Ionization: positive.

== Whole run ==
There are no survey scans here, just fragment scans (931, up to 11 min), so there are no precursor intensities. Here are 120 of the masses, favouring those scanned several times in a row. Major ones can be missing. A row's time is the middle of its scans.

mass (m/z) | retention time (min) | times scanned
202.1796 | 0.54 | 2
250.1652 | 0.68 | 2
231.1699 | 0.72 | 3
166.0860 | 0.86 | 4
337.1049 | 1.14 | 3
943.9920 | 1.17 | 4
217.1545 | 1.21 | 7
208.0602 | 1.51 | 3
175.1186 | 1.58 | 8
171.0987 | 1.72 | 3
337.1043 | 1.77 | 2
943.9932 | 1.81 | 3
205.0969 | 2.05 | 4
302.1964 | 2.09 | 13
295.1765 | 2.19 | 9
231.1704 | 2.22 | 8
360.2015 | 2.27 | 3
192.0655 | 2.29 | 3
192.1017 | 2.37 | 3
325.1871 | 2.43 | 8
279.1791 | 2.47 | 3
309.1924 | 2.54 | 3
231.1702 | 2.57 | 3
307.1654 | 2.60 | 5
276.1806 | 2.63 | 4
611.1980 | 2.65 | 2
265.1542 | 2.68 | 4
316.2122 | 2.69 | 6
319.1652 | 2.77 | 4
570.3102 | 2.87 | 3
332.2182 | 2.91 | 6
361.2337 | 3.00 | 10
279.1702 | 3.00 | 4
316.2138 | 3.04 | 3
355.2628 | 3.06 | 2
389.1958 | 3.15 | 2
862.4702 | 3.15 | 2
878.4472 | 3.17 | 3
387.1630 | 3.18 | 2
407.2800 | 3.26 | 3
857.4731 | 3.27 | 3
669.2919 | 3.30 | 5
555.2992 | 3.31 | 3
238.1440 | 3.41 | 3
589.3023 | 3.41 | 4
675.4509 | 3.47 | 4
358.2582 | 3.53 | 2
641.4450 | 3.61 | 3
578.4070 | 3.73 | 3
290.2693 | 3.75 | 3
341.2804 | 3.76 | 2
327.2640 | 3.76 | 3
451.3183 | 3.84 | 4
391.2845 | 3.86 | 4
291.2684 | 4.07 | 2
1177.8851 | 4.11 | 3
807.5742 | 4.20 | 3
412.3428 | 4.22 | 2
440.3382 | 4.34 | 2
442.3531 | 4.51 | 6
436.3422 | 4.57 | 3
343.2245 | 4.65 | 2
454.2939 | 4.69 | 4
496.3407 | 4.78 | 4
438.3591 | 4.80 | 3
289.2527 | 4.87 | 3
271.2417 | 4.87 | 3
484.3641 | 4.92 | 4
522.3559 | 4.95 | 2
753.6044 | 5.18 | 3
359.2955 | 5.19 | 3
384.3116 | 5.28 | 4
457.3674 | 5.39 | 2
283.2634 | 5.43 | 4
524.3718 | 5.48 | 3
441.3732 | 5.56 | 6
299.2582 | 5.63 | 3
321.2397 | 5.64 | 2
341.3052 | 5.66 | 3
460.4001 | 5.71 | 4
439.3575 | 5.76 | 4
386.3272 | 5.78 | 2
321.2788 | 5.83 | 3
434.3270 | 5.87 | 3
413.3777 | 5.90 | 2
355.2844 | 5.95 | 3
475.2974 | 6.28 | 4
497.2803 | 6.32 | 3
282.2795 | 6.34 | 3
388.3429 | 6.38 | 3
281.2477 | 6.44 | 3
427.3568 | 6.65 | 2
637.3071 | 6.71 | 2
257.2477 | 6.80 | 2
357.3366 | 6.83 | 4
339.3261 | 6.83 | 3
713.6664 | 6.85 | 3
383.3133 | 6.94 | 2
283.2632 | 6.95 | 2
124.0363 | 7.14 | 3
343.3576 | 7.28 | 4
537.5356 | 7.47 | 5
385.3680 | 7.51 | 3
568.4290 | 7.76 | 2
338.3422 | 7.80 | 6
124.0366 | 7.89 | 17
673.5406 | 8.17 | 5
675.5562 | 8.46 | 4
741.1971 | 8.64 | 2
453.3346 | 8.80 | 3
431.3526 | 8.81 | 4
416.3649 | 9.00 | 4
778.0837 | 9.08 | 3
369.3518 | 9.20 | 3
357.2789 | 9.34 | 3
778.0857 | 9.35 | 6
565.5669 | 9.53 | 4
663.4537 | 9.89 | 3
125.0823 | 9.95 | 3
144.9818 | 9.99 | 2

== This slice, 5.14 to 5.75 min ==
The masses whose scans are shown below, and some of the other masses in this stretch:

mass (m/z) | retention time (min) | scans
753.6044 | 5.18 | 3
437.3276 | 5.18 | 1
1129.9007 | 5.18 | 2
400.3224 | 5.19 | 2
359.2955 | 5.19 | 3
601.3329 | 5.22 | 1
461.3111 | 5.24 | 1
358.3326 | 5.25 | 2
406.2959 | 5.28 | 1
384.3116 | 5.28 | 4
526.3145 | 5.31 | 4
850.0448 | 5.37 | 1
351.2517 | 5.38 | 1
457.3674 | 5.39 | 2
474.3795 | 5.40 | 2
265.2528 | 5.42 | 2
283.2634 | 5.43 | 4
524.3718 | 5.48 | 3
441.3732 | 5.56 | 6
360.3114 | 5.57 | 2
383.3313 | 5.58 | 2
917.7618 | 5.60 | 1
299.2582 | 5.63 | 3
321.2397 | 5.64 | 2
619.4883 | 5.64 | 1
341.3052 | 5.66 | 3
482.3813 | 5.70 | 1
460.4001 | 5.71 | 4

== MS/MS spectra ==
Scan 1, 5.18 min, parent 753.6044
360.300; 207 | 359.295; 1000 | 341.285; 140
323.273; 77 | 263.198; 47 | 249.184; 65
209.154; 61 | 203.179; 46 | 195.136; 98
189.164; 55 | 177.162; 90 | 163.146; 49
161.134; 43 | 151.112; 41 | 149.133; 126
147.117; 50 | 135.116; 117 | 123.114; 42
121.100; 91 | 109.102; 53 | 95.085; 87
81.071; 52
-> The ion is C48H81O6+. (p = 1.00). Class: Steroids and steroid derivatives.
Assigned peaks:
81.071: C6H9+
95.085: C7H11+
121.100: C9H13+
135.116: C10H15+
147.117: C11H15+
149.133: C11H17+
189.164: C14H21+
203.179: C15H23+
249.184: C16H25O2+
323.273: C24H35+
359.295: C24H39O2+

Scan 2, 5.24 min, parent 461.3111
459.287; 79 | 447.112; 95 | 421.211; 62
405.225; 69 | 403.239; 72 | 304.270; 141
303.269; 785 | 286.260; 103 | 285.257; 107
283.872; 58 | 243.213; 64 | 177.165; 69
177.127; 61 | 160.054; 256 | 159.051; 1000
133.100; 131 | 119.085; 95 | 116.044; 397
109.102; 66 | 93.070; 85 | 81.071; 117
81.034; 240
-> Ion formula probably C24H45O8+.

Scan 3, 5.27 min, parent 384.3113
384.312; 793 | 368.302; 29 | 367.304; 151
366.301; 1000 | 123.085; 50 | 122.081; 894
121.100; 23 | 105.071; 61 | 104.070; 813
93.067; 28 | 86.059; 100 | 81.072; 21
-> The ion is C22H42NO4+. (p = 0.97).
Assigned peaks:
86.059: C4H8NO+
104.070: C4H10NO2+
122.081: C4H12NO3+
366.301: C22H40NO3+ loss of H2O
384.312: precursor

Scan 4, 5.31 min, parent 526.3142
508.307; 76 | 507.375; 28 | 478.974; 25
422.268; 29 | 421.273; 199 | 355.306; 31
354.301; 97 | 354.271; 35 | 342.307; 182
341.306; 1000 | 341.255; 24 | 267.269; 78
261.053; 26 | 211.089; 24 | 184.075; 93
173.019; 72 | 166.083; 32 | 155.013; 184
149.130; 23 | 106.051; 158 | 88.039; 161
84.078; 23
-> Likely the lipid LPS 18:0 (C24H48NO9P, [M+H]+). (p = 0.75).
Assigned peaks:
88.039: C3H6NO2+
184.075: C12H10NO+
341.306: C21H41O3+
354.301: C21H40NO3+

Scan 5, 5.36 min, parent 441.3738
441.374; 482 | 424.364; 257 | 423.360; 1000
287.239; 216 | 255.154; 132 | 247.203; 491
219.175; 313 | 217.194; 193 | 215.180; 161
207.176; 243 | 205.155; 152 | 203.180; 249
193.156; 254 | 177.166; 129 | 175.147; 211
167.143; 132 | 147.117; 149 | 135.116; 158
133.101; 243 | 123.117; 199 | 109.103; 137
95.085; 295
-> The ion is C30H49O2+. (p = 0.99).
Assigned peaks:
95.085: C7H11+
123.117: C9H15+
133.101: C10H13+
135.116: C10H15+
147.117: C11H15+
167.143: C11H19O+
175.147: C13H19+
203.180: C15H23+
217.194: C16H25+
423.360: C30H47O+ loss of H2O
441.374: precursor

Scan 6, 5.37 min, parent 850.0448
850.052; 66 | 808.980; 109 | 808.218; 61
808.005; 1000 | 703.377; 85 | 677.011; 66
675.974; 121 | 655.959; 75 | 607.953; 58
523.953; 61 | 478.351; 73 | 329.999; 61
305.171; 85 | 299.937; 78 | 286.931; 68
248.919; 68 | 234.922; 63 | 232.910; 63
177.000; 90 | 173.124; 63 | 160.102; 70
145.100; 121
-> Fragments with one fitting formula: 145.100 C11H13+.

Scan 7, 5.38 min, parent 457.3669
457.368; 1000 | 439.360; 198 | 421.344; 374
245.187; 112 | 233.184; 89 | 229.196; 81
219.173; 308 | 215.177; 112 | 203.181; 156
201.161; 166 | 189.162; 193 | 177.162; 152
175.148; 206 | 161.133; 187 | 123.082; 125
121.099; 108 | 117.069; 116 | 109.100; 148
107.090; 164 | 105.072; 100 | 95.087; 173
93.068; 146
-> The ion is C30H49O3+.

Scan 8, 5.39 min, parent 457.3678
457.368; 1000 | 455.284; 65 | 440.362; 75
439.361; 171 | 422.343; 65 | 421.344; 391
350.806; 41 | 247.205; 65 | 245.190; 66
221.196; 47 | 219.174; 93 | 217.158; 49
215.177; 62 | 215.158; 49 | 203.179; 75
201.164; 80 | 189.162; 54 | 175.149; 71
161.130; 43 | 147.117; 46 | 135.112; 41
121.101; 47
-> The ion is C30H49O3+. (p = 1.00).
Assigned peaks:
121.101: C9H13+
147.117: C11H15+
201.164: C15H21+
203.179: C15H23+
217.158: C15H21O+
219.174: C15H23O+
245.190: C17H25O+
247.205: C17H27O+
421.344: C30H45O+ loss of 2 H2O
457.368: precursor
Structure candidates for C30H50O4 [M+H-H2O]+, most likely first:
Soyasapogenol A, CC1(C)CC2C3=CCC4C5(C)CCC(O)C(C)(CO)C5CCC4(C)C3(C)CCC2(C)C(O)C1O, p=15%
not listed, p=85%

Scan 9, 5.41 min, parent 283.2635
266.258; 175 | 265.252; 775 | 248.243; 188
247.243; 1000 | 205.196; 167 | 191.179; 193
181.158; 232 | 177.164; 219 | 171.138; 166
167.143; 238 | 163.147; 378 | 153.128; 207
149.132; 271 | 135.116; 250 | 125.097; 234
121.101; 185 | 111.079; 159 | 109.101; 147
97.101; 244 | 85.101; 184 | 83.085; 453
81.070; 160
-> The ion is C18H35O2+. (p = 1.00).
Assigned peaks:
81.070: C6H9+
83.085: C6H11+
85.101: C6H13+
97.101: C7H13+
109.101: C8H13+
121.101: C9H13+
135.116: C10H15+
149.132: C11H17+
153.128: C10H17O+
167.143: C11H19O+
171.138: C10H19O2+
181.158: C12H21O+
247.243: C18H31+ loss of 2 H2O
265.252: C18H33O+ loss of H2O

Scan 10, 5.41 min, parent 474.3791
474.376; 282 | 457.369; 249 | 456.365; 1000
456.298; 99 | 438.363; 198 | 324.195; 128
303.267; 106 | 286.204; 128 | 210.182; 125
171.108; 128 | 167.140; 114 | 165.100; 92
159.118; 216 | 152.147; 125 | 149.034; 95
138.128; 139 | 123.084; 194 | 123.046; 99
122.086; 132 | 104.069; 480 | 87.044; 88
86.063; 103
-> Ion formula probably C26H52NO6+.

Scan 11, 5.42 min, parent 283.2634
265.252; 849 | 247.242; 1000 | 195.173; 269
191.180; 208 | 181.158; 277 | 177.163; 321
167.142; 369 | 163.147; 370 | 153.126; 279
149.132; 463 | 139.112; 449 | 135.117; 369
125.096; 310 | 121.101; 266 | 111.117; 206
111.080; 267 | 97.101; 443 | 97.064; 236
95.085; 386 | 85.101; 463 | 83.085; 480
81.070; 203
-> The ion is C18H35O2+. (p = 1.00).
Assigned peaks:
81.070: C6H9+
83.085: C6H11+
85.101: C6H13+
95.085: C7H11+
97.064: C6H9O+
97.101: C7H13+
111.080: C7H11O+
111.117: C8H15+
121.101: C9H13+
125.096: C8H13O+
135.117: C10H15+
139.112: C9H15O+
149.132: C11H17+
153.126: C10H17O+
167.142: C11H19O+
181.158: C12H21O+
195.173: C13H23O+ loss of C5H12O
247.242: C18H31+ loss of 2 H2O
265.252: C18H33O+ loss of H2O

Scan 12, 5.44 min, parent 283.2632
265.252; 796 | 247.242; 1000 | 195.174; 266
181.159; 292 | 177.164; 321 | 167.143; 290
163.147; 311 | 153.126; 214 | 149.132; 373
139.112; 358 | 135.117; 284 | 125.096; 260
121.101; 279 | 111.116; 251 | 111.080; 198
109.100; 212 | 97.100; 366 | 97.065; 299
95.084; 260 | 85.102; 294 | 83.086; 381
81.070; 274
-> The ion is C18H35O2+. (p = 1.00).
Assigned peaks:
81.070: C6H9+
83.086: C6H11+
85.102: C6H13+
95.084: C7H11+
97.065: C6H9O+
97.100: C7H13+
109.100: C8H13+
111.080: C7H11O+
111.116: C8H15+
121.101: C9H13+
125.096: C8H13O+
135.117: C10H15+
139.112: C9H15O+
149.132: C11H17+
167.143: C11H19O+
195.174: C13H23O+ loss of C5H12O
247.242: C18H31+ loss of 2 H2O
265.252: C18H33O+ loss of H2O

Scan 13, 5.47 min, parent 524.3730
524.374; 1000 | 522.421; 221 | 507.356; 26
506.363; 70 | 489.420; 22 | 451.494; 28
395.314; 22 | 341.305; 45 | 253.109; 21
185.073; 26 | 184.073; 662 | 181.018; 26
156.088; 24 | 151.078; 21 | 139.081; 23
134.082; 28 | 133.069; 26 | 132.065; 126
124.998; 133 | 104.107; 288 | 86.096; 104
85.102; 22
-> Fragments are those of a lysophosphatidylcholine. Mass fits LPC 18:0, C26H54NO7P, as [M+H]+.
Assigned peaks:
86.096: C5H12N+
104.107: C5H14NO+
132.065: C5H10NO3+
184.073: C5H15NO4P+
341.305: C21H41O3+
524.374: precursor

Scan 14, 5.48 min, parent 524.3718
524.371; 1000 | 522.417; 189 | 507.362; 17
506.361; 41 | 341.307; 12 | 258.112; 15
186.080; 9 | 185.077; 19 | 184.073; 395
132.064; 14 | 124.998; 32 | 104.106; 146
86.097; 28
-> Lipid: LPC 18:0 (C26H54NO7P, [M+H]+).
Assigned peaks:
86.097: C5H12N+
104.106: C5H14NO+
184.073: C5H15NO4P+
506.361: C26H53NO6P+ loss of H2O
524.371: precursor

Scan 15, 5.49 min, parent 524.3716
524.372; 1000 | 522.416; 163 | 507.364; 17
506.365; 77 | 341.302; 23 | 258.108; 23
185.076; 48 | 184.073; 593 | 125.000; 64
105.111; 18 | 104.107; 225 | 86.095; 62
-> [M+H]+ of LPC 18:0, C26H54NO7P (rule-based lipid annotation).
Assigned peaks:
86.095: C5H12N+
104.107: C5H14NO+
125.000: C2H6O4P+
184.073: C5H15NO4P+
524.372: precursor

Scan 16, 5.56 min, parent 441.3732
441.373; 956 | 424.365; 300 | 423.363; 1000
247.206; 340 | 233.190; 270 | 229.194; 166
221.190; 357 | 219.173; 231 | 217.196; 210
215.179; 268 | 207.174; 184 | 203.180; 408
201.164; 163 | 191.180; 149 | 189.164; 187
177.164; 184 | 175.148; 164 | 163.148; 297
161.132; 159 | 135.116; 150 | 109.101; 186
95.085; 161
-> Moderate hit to Soyaspongenol C, CC1(C)C=CC2(C)CCC3(C)C(=CCC4C5(C)CCC(O)C(C)(CO)C5CCC43C)C2C1; C30H48O2 as [M+H]+. The formula is firmer than the structure.
Assigned peaks:
95.085: C7H11+
109.101: C8H13+
135.116: C10H15+
161.132: C12H17+
163.148: C12H19+
175.148: C13H19+
177.164: C13H21+
189.164: C14H21+
191.180: C14H23+
203.180: C15H23+
215.179: C16H23+
219.173: C15H23O+
221.190: C15H25O+
229.194: C17H25+
233.190: C16H25O+
247.206: C17H27O+
423.363: C30H47O+ loss of H2O
441.373: precursor

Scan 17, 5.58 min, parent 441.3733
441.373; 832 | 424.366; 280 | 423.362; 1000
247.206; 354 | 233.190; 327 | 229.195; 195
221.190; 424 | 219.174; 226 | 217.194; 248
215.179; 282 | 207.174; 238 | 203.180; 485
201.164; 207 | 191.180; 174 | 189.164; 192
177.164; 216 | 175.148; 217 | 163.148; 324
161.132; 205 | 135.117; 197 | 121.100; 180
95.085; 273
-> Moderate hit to Soyaspongenol C, C(O)C1(C)C(O)CCC2(C)C1CCC1(C)C2CC=C2C3CC(C)(C)C=CC3(C)CCC21C; C30H48O2 as [M+H]+. The formula is firmer than the structure.
Assigned peaks:
95.085: C7H11+
121.100: C9H13+
135.117: C10H15+
161.132: C12H17+
163.148: C12H19+
175.148: C13H19+
177.164: C13H21+
189.164: C14H21+
191.180: C14H23+
201.164: C15H21+
203.180: C15H23+
215.179: C16H23+
217.194: C16H25+
219.174: C15H23O+
221.190: C15H25O+
229.195: C17H25+
233.190: C16H25O+
247.206: C17H27O+
423.362: C30H47O+ loss of H2O
441.373: precursor

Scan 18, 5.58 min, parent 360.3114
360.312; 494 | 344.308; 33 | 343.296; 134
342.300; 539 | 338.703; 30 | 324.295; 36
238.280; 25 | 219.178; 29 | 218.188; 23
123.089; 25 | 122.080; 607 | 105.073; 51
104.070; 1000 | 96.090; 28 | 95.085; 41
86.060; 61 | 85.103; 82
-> Likely formula C20H41NO4 ([M+H]+, ion C20H42NO4+). (p = 0.98).
Assigned peaks:
86.060: C4H8NO+
95.085: C7H11+
104.070: C4H10NO2+
122.080: C4H12NO3+
342.300: C20H40NO3+ loss of H2O
360.312: precursor
Structure candidates for C20H41NO4 [M+H]+, most likely first:
[2-amino-3-hydroxy-2-(hydroxymethyl)propyl] hexadecanoate, CCCCCCCCCCCCCCCC(=O)OCC(N)(CO)CO, p=43%
[bis(2-hydroxyethyl)amino] hexadecanoate, CCCCCCCCCCCCCCCC(=O)ON(CCO)CCO, p=27%
not listed, p=30%

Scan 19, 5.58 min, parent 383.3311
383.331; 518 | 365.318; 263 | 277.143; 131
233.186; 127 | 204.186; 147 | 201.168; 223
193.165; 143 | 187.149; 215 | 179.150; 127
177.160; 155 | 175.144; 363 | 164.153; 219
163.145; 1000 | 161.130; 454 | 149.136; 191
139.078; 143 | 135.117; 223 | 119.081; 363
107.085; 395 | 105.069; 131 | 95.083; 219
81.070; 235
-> The ion is C27H43O+. Some main peaks are unassigned, so the spectrum may be mixed.

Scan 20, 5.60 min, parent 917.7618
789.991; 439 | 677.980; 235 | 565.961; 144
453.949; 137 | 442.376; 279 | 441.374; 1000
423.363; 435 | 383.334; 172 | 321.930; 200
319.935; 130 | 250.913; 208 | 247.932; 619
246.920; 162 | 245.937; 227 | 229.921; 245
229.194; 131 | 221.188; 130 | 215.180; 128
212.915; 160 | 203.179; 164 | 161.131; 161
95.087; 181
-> Ion formula probably C60H101O6+. Some main peaks are unassigned, so the spectrum may be mixed.

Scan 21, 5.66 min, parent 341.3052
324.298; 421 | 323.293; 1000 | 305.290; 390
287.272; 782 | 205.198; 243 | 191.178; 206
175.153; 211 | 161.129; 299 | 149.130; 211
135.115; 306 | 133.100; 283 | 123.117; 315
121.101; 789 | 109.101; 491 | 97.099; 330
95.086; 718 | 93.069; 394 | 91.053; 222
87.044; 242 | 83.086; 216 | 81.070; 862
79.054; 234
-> Likely formula C21H40O3 ([M+H]+, ion C21H41O3+). (p = 0.97).
Assigned peaks:
79.054: C6H7+
81.070: C6H9+
83.086: C6H11+
87.044: C4H7O2+
91.053: C7H7+
93.069: C7H9+
95.086: C7H11+
109.101: C8H13+
121.101: C9H13+
123.117: C9H15+
287.272: C21H35+ loss of 3 H2O
323.293: C21H39O2+ loss of H2O
Structure candidates for C21H40O3 [M+H]+, most likely first:
henicosa-12,15-diene-1,2,4-triol, CCCCCC=CCC=CCCCCCCCC(O)CC(O)CO, p=27%
henicosa-12,15-diene-1,2,3-triol, CCCCCC=CCC=CCCCCCCCCC(O)C(O)CO, p=5%
not listed, p=68%

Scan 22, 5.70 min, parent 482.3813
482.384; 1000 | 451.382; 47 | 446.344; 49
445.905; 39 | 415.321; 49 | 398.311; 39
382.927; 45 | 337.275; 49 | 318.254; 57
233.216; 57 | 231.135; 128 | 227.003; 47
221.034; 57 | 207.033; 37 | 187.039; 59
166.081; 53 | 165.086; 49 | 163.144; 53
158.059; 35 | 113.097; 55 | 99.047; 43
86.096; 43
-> Fragments with one fitting formula: 163.144 C7H19N2O2+, 86.096 C5H12N+. Commonly read as 86.096 (leucine or isoleucine immonium), though other structures fit.

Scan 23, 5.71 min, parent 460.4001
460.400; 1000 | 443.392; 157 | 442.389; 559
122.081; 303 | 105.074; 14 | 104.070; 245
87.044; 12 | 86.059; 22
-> Ion formula probably C26H54NO5+. (p = 0.68).
Assigned peaks:
104.070: C4H10NO2+
122.081: C4H12NO3+
442.389: C26H52NO4+ loss of H2O
460.400: precursor

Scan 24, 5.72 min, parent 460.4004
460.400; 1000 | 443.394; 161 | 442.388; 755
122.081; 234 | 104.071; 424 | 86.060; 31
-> Ion formula probably C26H54NO5+. (p = 0.68).
Assigned peaks:
86.060: C4H8NO+
104.071: C4H10NO2+
122.081: C4H12NO3+
442.388: C26H52NO4+ loss of H2O
460.400: precursor

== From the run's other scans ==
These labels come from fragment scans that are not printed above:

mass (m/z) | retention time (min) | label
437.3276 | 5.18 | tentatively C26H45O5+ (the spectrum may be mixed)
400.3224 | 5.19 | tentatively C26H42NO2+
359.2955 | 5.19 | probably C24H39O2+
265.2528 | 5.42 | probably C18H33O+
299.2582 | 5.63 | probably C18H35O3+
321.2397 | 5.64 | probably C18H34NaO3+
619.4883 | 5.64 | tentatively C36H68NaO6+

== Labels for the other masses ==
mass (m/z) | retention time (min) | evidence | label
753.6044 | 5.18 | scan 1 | C48H81O6+
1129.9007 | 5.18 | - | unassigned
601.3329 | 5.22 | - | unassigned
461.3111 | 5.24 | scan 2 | tentatively C24H45O8+
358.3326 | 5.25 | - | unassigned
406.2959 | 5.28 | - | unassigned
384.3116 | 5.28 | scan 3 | C22H42NO4+
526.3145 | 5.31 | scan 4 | likely LPS 18:0, C24H48NO9P [M+H]+
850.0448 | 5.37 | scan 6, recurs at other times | unassigned (perhaps background, or a peak's tail)
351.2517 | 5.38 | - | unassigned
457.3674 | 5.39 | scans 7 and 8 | probably C30H49O3+
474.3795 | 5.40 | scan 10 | tentatively C26H52NO6+
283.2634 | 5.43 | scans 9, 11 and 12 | C18H35O2+
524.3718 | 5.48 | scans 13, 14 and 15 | LPC 18:0, C26H54NO7P [M+H]+
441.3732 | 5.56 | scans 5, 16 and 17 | tentatively Soyaspongenol C or an isomer, C30H48O2 [M+H]+
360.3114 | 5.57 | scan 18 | probably C20H41NO4 [M+H]+
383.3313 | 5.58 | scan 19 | probably C27H43O+ (the spectrum may be mixed)
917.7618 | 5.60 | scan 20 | tentatively C60H101O6+ (the spectrum may be mixed)
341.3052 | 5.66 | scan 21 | probably C21H40O3 [M+H]+
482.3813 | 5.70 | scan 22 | unassigned
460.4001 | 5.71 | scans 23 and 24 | tentatively C26H54NO5+